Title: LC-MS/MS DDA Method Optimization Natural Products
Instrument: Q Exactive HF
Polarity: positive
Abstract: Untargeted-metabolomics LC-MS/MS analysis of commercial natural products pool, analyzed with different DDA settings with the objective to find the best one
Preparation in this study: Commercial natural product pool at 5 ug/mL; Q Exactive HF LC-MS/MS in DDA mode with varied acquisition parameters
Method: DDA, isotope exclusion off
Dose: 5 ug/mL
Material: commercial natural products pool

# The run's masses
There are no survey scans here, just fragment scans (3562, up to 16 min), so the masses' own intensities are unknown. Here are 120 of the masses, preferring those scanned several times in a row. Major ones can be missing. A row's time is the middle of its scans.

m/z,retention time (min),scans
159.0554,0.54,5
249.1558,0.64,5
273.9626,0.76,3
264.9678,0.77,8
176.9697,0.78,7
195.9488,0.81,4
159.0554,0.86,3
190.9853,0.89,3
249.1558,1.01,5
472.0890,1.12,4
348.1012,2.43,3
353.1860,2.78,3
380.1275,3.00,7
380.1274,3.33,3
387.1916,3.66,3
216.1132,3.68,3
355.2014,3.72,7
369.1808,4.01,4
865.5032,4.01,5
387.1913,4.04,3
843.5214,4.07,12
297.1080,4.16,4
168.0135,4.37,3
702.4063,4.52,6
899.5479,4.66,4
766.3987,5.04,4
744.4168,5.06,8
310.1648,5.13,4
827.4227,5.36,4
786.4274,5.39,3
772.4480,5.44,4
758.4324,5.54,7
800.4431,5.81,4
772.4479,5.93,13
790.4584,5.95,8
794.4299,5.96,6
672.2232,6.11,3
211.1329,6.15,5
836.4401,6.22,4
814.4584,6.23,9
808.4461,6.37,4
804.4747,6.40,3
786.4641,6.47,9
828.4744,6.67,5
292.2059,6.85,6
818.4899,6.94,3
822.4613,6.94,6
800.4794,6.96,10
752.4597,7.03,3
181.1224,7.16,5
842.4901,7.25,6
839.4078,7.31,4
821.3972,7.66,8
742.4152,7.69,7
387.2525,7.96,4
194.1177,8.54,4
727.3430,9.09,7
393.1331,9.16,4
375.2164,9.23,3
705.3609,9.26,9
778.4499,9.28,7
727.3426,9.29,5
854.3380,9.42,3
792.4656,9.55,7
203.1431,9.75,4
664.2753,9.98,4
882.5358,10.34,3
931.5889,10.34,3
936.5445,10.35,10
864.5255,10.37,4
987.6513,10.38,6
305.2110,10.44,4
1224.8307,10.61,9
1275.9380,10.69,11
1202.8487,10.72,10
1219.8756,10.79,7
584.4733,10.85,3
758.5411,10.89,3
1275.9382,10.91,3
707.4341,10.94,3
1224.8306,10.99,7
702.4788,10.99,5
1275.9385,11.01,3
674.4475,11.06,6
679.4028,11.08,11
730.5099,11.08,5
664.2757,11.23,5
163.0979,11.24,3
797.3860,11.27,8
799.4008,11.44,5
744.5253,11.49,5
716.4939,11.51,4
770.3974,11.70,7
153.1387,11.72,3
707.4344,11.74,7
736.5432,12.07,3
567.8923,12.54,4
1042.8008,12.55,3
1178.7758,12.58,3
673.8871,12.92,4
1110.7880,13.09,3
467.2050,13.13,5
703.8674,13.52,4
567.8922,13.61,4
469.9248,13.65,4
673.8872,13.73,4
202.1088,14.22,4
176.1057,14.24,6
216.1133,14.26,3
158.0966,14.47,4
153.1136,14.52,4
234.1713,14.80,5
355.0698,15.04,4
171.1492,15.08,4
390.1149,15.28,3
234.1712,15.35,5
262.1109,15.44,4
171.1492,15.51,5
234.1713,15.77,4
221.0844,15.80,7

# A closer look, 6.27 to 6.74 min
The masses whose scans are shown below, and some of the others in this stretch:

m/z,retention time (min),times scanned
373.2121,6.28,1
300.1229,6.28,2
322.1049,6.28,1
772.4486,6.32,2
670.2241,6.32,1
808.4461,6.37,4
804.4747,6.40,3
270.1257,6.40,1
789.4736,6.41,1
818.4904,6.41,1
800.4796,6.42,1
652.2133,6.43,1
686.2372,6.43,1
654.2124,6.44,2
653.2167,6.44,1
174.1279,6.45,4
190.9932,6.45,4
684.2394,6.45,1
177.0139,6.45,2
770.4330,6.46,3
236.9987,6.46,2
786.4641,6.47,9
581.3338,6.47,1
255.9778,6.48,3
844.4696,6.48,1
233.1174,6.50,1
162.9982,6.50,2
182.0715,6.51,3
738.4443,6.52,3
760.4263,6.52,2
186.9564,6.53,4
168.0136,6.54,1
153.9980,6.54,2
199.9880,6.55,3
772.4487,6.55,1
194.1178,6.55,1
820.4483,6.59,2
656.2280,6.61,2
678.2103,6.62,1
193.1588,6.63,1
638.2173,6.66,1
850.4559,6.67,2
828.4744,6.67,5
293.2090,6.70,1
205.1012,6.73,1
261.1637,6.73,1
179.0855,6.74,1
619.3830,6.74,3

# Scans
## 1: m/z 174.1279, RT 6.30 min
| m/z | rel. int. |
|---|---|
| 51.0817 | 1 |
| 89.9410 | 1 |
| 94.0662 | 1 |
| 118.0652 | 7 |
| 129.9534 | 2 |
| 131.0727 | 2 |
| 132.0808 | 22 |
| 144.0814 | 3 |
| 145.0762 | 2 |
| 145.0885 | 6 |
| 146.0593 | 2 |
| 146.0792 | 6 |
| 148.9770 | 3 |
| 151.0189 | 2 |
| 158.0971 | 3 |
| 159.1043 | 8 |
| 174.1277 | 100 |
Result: [M+H]+ of C12H15N, probably 2,2,4-Trimethyl-1,2-dihydroquinoline, CC1=CC(C)(C)Nc2ccccc21. Confidence 0.88. Likely class: Quinolines and derivatives.
Peak assignments: 174.1277 = precursor; 159.1043 = C11H13N+•; 158.0971 = C11H12N+ (loss of CH4); 145.0885 = C10H11N+•; 144.0814 = C10H10N+ (loss of C2H6); 132.0808 = C9H10N+ (loss of C3H6); 118.0652 = C8H8N+ (loss of C4H8); 94.0662 = C6H8N+ (loss of C6H8)
Chance of each structure for C12H15N [M+H]+: 2,2,4-Trimethyl-1,2-dihydroquinoline, CC1=CC(C)(C)Nc2ccccc21: 88%; something else: 12%

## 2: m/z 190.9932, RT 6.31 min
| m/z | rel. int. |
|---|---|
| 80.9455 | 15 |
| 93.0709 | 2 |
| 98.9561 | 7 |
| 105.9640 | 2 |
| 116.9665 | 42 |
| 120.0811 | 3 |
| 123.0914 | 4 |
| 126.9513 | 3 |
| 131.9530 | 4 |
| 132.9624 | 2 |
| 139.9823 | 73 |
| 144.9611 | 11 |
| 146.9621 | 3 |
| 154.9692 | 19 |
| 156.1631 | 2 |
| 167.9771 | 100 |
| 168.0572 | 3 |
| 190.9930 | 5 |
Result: Reads as inorganic or metal-containing ion. Confidence 0.80.

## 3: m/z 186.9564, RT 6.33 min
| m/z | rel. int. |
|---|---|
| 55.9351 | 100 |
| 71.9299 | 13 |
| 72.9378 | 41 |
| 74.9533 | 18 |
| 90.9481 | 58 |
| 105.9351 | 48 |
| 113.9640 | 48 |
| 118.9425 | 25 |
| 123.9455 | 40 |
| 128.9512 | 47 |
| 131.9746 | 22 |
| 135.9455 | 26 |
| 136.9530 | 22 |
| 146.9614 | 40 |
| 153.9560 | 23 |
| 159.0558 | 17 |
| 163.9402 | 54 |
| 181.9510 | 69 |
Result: Reads as inorganic or metal-containing ion. Confidence 0.80.

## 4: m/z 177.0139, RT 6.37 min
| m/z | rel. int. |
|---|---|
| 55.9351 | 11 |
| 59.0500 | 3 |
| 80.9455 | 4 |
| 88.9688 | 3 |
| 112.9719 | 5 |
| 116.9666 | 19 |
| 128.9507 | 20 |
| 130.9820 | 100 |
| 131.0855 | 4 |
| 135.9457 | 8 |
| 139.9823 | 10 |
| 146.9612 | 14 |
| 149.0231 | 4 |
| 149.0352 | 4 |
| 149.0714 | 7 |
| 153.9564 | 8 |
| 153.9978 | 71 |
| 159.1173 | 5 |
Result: Reads as inorganic or metal-containing ion. Confidence 0.80.

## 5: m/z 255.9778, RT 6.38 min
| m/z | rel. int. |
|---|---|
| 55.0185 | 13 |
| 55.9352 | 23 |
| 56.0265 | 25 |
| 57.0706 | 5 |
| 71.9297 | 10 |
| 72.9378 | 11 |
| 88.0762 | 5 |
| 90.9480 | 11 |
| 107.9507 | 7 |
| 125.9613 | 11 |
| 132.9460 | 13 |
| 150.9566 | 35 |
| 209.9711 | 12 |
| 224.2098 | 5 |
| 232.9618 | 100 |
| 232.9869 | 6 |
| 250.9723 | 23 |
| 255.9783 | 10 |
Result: Reads as inorganic or metal-containing ion. Confidence 0.80.

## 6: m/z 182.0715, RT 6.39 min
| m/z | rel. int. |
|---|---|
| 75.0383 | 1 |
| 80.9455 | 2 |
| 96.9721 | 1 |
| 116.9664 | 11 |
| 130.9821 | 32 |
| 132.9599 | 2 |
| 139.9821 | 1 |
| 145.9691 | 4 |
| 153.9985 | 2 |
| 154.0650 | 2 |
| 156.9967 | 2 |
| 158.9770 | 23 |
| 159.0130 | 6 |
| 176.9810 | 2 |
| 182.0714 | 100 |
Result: Reads as inorganic or metal-containing ion. Confidence 0.80.

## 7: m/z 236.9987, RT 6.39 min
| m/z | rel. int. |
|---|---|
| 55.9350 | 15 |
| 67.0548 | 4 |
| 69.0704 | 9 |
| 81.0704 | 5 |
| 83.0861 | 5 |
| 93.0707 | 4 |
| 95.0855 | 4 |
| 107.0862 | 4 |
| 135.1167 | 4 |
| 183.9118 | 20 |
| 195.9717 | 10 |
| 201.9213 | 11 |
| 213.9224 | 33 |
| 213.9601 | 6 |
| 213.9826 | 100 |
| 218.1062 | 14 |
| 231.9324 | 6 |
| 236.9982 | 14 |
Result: Reads as inorganic or metal-containing ion. Confidence 0.80.

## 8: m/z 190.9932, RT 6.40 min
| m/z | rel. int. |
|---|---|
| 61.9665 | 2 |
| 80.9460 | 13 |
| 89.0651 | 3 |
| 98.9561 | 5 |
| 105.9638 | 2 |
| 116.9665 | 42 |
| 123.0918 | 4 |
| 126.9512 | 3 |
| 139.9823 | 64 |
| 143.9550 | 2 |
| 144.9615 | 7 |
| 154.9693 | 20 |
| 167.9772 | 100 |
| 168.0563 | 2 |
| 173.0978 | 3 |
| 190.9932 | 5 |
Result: Reads as inorganic or metal-containing ion. Confidence 0.80.

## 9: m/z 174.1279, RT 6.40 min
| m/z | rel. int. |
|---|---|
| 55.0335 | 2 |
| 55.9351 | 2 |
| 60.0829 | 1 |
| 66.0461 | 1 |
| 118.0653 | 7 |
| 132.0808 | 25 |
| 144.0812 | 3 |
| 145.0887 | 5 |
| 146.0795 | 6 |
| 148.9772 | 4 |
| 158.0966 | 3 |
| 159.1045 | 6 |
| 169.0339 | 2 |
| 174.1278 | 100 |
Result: [M+H]+ of C12H15N, probably 2,2,4-Trimethyl-1,2-dihydroquinoline, CC1=CC(C)(C)Nc2ccccc21. Confidence 0.89. Likely class: Quinolines and derivatives.
Peak assignments: 174.1278 = precursor; 159.1045 = C11H13N+•; 158.0966 = C11H12N+ (loss of CH4); 145.0887 = C10H11N+•; 144.0812 = C10H10N+ (loss of C2H6); 132.0808 = C9H10N+ (loss of C3H6); 118.0653 = C8H8N+ (loss of C4H8)
Chance of each structure for C12H15N [M+H]+: 2,2,4-Trimethyl-1,2-dihydroquinoline, CC1=CC(C)(C)Nc2ccccc21: 89%; something else: 11%

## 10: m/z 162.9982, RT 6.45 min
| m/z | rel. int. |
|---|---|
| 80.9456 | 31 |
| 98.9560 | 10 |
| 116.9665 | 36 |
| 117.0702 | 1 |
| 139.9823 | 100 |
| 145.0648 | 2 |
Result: Reads as inorganic or metal-containing ion. Confidence 0.80.

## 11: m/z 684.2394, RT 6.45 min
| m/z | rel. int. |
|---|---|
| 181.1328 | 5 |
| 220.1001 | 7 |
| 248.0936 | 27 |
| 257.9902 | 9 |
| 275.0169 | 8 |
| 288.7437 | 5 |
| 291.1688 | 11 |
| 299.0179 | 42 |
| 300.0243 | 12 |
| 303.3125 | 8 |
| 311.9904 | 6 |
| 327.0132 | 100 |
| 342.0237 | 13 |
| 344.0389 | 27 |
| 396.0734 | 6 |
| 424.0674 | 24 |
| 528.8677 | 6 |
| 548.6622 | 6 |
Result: C33H43BrN5O6+; most likely C33H42BrN5O6 as [M+H]+. No structure assigned. Confidence 0.89. Likely class: Ergoline and derivatives.
Peak assignments: 424.0674 = C23H21BrO3+•; 344.0389 = C16H15BrN3O+; 342.0237 = C16H13BrN3O+; 327.0132 = C16H12BrN2O+; 300.0243 = C12H15BrNO3+; 299.0179 = C15H12BrN2+; 291.1688 = C15H32Br+; 248.0936 = C14H10N5+

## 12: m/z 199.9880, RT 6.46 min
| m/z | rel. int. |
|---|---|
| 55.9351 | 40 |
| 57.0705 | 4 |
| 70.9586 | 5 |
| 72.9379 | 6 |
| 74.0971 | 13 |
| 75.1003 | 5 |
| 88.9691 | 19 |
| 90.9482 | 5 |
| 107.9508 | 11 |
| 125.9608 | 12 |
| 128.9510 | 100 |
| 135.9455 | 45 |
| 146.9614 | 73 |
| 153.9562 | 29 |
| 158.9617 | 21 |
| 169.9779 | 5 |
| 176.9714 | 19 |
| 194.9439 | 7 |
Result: Reads as inorganic or metal-containing ion. Confidence 0.80.

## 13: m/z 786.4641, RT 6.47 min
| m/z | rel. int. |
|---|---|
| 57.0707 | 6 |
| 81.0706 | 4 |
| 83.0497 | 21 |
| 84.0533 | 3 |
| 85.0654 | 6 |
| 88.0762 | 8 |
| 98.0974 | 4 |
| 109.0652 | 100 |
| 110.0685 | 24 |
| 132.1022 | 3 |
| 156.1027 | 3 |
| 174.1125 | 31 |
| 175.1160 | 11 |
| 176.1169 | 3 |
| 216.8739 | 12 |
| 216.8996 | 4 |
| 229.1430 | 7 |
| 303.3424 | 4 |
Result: [M+H]+ of C40H67NO14, probably Turimycin H-5, COC1C(O)CC(=O)OC(C)CC=CC=CC(O)C(C)CC(CC=O)C1OC1OC(C)C(OC2CC(C)(O)C(OC(=O)CC(C)C)C(C)O2)C(N(C)C)C1O. Confidence 0.73.
Peak assignments: 229.1430 = C12H21O4+ (*C1CC(C)(O)C(OC(=O)CC(C)C)C(C)O1); 174.1125 = C8H16NO3+; 109.0652 = C7H9O+; 98.0974 = C6H12N+; 88.0762 = C4H10NO+; 85.0654 = C5H9O+ (*C(=O)CC(C)C); 83.0497 = C5H7O+; 81.0706 = C6H9+; 57.0707 = C4H9+ (*CC(C)C)
Chance of each structure for C40H67NO14 [M+H]+: Turimycin H-5, COC1C(O)CC(=O)OC(C)CC=CC=CC(O)C(C)CC(CC=O)C1OC1OC(C)C(OC2CC(C)(O)C(OC(=O)CC(C)C)C(C)O2)C(N(C)C)C1O: 73%; something else: 27%

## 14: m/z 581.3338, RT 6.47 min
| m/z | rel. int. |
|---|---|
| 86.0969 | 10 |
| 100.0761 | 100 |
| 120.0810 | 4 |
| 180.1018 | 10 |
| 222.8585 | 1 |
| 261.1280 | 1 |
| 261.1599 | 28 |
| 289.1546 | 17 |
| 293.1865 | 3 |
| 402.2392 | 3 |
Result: [M+H]+ of C32H44N4O6; probably COC(=O)C(Cc1ccccc1)NC(=O)C(CC(C)C)NC(=O)C(CCc1ccccc1)NC(=O)CN1CCOCC1 or a near isomer. Confidence 0.75. Likely class: Carboxylic acids and derivatives.
Peak assignments: 289.1546 = C16H21N2O3+; 261.1599 = C15H21N2O2+; 180.1018 = C10H14NO2+; 100.0761 = C5H10NO+; 86.0969 = C5H12N+

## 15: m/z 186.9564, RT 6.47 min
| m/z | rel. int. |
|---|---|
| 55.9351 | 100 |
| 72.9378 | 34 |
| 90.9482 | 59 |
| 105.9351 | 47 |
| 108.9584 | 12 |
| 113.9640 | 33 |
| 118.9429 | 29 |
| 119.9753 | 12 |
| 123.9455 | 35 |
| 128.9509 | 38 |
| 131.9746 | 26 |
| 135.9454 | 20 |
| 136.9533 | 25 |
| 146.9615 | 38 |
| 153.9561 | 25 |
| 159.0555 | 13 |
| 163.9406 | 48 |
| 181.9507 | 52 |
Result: Reads as inorganic or metal-containing ion. Confidence 0.80.

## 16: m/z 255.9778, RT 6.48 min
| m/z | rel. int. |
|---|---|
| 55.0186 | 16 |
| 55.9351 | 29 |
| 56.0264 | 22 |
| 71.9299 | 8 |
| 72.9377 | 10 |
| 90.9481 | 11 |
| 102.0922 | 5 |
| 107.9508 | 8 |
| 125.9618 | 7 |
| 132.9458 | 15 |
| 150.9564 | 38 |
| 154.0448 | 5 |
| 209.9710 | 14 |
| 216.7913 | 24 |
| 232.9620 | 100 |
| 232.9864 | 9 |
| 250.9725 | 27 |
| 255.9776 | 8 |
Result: Reads as inorganic or metal-containing ion. Confidence 0.80.

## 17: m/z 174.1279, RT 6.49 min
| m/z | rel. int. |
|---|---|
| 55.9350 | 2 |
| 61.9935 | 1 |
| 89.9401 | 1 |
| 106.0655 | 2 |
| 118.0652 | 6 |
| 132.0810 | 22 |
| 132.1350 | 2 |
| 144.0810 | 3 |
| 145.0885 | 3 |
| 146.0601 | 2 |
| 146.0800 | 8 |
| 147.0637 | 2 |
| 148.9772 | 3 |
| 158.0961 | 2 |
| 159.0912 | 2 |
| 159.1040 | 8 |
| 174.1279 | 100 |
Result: [M+H]+ of C12H15N, probably 2,2,4-Trimethyl-1,2-dihydroquinoline, CC1=CC(C)(C)Nc2ccccc21. Confidence 0.88. Likely class: Quinolines and derivatives.
Peak assignments: 174.1279 = precursor; 159.1040 = C11H13N+•; 158.0961 = C11H12N+ (loss of CH4); 145.0885 = C10H11N+•; 144.0810 = C10H10N+ (loss of C2H6); 132.0810 = C9H10N+ (loss of C3H6); 118.0652 = C8H8N+ (loss of C4H8); 106.0655 = C7H8N+ (loss of C5H8)
Chance of each structure for C12H15N [M+H]+: 2,2,4-Trimethyl-1,2-dihydroquinoline, CC1=CC(C)(C)Nc2ccccc21: 88%; something else: 12%

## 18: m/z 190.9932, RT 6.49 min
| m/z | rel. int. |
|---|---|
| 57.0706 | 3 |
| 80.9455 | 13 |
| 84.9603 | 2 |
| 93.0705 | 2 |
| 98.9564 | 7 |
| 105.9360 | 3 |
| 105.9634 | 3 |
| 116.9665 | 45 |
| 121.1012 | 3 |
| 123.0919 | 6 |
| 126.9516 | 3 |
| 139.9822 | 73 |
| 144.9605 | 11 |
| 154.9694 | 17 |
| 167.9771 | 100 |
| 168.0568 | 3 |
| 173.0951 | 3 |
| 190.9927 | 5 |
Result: Reads as inorganic or metal-containing ion. Confidence 0.80.

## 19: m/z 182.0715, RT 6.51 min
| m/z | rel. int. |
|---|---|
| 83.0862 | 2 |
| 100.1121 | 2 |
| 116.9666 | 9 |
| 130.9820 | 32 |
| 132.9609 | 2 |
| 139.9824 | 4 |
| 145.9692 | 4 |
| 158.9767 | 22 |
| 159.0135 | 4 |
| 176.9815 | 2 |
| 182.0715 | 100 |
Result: Reads as inorganic or metal-containing ion. Confidence 0.80.

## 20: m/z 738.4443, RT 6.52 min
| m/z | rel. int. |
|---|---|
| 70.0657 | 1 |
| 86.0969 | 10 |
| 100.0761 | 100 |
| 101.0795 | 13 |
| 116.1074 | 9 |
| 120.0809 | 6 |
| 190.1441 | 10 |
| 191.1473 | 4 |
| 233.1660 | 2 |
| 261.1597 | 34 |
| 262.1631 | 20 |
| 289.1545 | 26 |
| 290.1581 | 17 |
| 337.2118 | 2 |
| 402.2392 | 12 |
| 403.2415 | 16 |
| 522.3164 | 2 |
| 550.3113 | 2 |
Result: [M+H]+ of C40H59N5O8; a weak lead is CC(C)CC(NC(=O)C(CCc1ccccc1)NC(=O)CN1CCOCC1)C(=O)NC(Cc1ccccc1)C(=O)NC(CC(C)C)C(=O)C(C)(O)CO or something close to it. Confidence 0.54.
Peak assignments: 403.2415 = C31H31+; 402.2392 = C22H32N3O4+; 289.1545 = C16H21N2O3+; 261.1597 = C15H21N2O2+; 190.1441 = C9H20NO3+; 120.0809 = C8H10N+; 116.1074 = C6H14NO+; 100.0761 = C5H10NO+; 86.0969 = C5H12N+

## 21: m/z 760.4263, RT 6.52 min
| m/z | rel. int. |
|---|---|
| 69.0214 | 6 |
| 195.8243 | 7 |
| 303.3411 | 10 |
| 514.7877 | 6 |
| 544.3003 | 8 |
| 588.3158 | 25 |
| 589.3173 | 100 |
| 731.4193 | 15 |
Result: Appears at about the same time as scan 20, and together they fit one molecule, C40H59N5O8, as [M+H]+ there and [M+Na]+ here. [M+Na]+ of C40H59N5O8; a weak lead is CC(C)CC(NC(=O)C(CCc1ccccc1)NC(=O)CN1CCOCC1)C(=O)NC(Cc1ccccc1)C(=O)NC(CC(C)C)C(=O)C(C)(O)CO or something close to it. A better scan would help confirm this. Confidence 0.65.
Peak assignments: 588.3158 = C31H43N5NaO5+; 544.3003 = C27H43N3NaO7+

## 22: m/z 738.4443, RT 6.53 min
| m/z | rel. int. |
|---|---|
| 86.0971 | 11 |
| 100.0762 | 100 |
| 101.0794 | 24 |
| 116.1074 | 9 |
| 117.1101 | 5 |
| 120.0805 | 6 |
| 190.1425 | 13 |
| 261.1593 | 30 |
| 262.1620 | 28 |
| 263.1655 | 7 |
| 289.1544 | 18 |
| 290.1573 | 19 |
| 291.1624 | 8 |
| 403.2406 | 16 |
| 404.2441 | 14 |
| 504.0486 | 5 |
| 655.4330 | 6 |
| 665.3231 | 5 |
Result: [M+H]+ of C40H59N5O8; a weak lead is CC(C)CC(NC(=O)C(CCc1ccccc1)NC(=O)CN1CCOCC1)C(=O)NC(Cc1ccccc1)C(=O)NC(CC(C)C)C(=O)C(C)(O)CO or something close to it. Confidence 0.54. Likely class: Carboxylic acids and derivatives.
Peak assignments: 655.4330 = C38H59N2O7+ (loss of C2HN3O); 289.1544 = C16H21N2O3+; 261.1593 = C15H21N2O2+; 120.0805 = C8H10N+; 116.1074 = C6H14NO+; 100.0762 = C5H10NO+; 86.0971 = C5H12N+

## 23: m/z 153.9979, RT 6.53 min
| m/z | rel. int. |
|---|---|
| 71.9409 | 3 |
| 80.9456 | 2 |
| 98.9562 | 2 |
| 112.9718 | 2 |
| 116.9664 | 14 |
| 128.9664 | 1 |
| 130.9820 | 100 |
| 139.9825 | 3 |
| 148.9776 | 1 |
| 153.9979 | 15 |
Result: Reads as inorganic or metal-containing ion. Confidence 0.80.

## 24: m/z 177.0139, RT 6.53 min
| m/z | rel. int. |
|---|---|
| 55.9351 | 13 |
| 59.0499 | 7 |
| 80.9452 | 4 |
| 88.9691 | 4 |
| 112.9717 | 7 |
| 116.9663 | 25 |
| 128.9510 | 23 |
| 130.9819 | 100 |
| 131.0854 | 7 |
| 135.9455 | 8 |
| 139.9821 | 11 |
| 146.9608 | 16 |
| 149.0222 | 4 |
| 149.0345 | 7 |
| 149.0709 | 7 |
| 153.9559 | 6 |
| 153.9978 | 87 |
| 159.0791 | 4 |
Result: Reads as inorganic or metal-containing ion. Confidence 0.80.

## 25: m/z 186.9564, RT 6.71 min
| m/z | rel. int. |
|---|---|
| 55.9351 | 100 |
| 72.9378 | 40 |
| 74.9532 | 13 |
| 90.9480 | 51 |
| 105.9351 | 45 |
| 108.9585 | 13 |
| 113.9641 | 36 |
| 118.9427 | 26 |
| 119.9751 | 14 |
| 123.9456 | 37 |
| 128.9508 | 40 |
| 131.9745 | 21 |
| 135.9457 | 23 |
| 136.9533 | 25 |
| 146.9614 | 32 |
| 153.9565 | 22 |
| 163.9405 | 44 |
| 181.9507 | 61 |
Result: Reads as inorganic or metal-containing ion. Confidence 0.80.

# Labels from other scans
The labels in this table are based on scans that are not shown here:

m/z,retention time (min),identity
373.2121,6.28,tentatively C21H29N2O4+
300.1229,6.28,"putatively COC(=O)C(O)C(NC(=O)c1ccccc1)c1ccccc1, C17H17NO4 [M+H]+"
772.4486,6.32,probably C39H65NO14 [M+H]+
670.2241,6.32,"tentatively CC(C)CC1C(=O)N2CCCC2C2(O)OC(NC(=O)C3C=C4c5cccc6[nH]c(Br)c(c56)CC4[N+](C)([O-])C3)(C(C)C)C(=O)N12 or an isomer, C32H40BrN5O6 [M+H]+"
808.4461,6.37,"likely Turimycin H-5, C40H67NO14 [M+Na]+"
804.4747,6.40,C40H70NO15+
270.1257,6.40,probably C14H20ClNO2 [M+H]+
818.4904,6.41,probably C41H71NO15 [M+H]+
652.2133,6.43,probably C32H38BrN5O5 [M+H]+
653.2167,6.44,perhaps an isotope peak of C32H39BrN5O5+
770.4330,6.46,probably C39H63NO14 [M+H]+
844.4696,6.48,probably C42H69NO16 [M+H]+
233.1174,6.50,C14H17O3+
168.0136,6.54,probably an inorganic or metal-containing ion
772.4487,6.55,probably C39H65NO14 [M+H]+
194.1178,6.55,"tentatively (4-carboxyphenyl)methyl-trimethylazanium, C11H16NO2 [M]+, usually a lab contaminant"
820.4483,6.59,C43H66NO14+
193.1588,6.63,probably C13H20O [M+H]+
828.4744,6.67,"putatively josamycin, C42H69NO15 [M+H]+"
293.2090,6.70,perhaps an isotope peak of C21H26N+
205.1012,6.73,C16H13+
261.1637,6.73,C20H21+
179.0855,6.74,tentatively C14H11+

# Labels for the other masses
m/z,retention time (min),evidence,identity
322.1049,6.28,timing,probably [M+Na]+ of the molecule that gives 300.1229 (putatively COC(=O)C(O)C(NC(=O)c1ccccc1)c1ccccc1)
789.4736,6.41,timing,probably [M+NH4]+ of the molecule that gives 772.4486 (C39H65NO14)
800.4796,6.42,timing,probably [M+H-H2O]+ of the molecule that gives 818.4904 (C41H71NO15)
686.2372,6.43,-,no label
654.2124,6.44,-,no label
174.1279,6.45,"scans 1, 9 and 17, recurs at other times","likely 2,2,4-Trimethyl-1,2-dihydroquinoline, C12H15N [M+H]+, usually a lab contaminant (perhaps background, or a peak's tail)"
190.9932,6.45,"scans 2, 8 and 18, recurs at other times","probably an inorganic or metal-containing ion (perhaps background, or a peak's tail)"
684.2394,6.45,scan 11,probably C33H42BrN5O6 [M+H]+
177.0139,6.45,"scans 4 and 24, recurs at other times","probably an inorganic or metal-containing ion (perhaps background, or a peak's tail)"
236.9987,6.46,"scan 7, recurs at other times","probably an inorganic or metal-containing ion (perhaps background, or a peak's tail)"
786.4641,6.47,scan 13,"likely Turimycin H-5, C40H67NO14 [M+H]+"
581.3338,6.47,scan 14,"likely COC(=O)C(Cc1ccccc1)NC(=O)C(CC(C)C)NC(=O)C(CCc1ccccc1)NC(=O)CN1CCOCC1 or an isomer, C32H44N4O6 [M+H]+"
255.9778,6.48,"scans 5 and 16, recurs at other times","probably an inorganic or metal-containing ion (perhaps background, or a peak's tail)"
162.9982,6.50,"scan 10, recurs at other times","probably an inorganic or metal-containing ion (perhaps background, or a peak's tail)"
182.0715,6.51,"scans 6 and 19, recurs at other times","probably an inorganic or metal-containing ion (perhaps background, or a peak's tail)"
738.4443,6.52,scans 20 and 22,"tentatively CC(C)CC(NC(=O)C(CCc1ccccc1)NC(=O)CN1CCOCC1)C(=O)NC(Cc1ccccc1)C(=O)NC(CC(C)C)C(=O)C(C)(O)CO or an isomer, C40H59N5O8 [M+H]+"
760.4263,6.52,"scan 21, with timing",probably [M+Na]+ of the molecule that gives 738.4443 (C40H59N5O8)
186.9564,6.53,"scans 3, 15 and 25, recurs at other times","probably an inorganic or metal-containing ion (perhaps background, or a peak's tail)"
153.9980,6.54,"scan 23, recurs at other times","probably an inorganic or metal-containing ion (perhaps background, or a peak's tail)"
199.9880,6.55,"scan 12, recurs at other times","probably an inorganic or metal-containing ion (perhaps background, or a peak's tail)"
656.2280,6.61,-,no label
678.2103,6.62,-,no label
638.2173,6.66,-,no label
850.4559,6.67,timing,probably [M+Na]+ of the molecule that gives 828.4744 (putatively josamycin)
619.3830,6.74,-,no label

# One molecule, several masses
- At 6.28 min, 2 masses probably come from one molecule, putatively COC(=O)C(O)C(NC(=O)c1ccccc1)c1ccccc1 (C17H17NO4): 300.1229 [M+H]+ and 322.1049 [M+Na]+.
- At 6.32 min, 2 masses probably come from one molecule, C39H65NO14: 772.4486 [M+H]+ and 789.4736 [M+NH4]+.
- At 6.41 min, 2 masses probably come from one molecule, C41H71NO15: 818.4904 [M+H]+ and 800.4796 [M+H-H2O]+.
- At 6.52 min, 2 masses probably come from one molecule, tentatively CC(C)CC(NC(=O)C(CCc1ccccc1)NC(=O)CN1CCOCC1)C(=O)NC(Cc1ccccc1)C(=O)NC(CC(C)C)C(=O)C(C)(O)CO or an isomer (C40H59N5O8): 738.4443 [M+H]+ and 760.4263 [M+Na]+.
- At 6.67 min, 2 masses probably come from one molecule, putatively josamycin (C42H69NO15): 828.4744 [M+H]+ and 850.4559 [M+Na]+.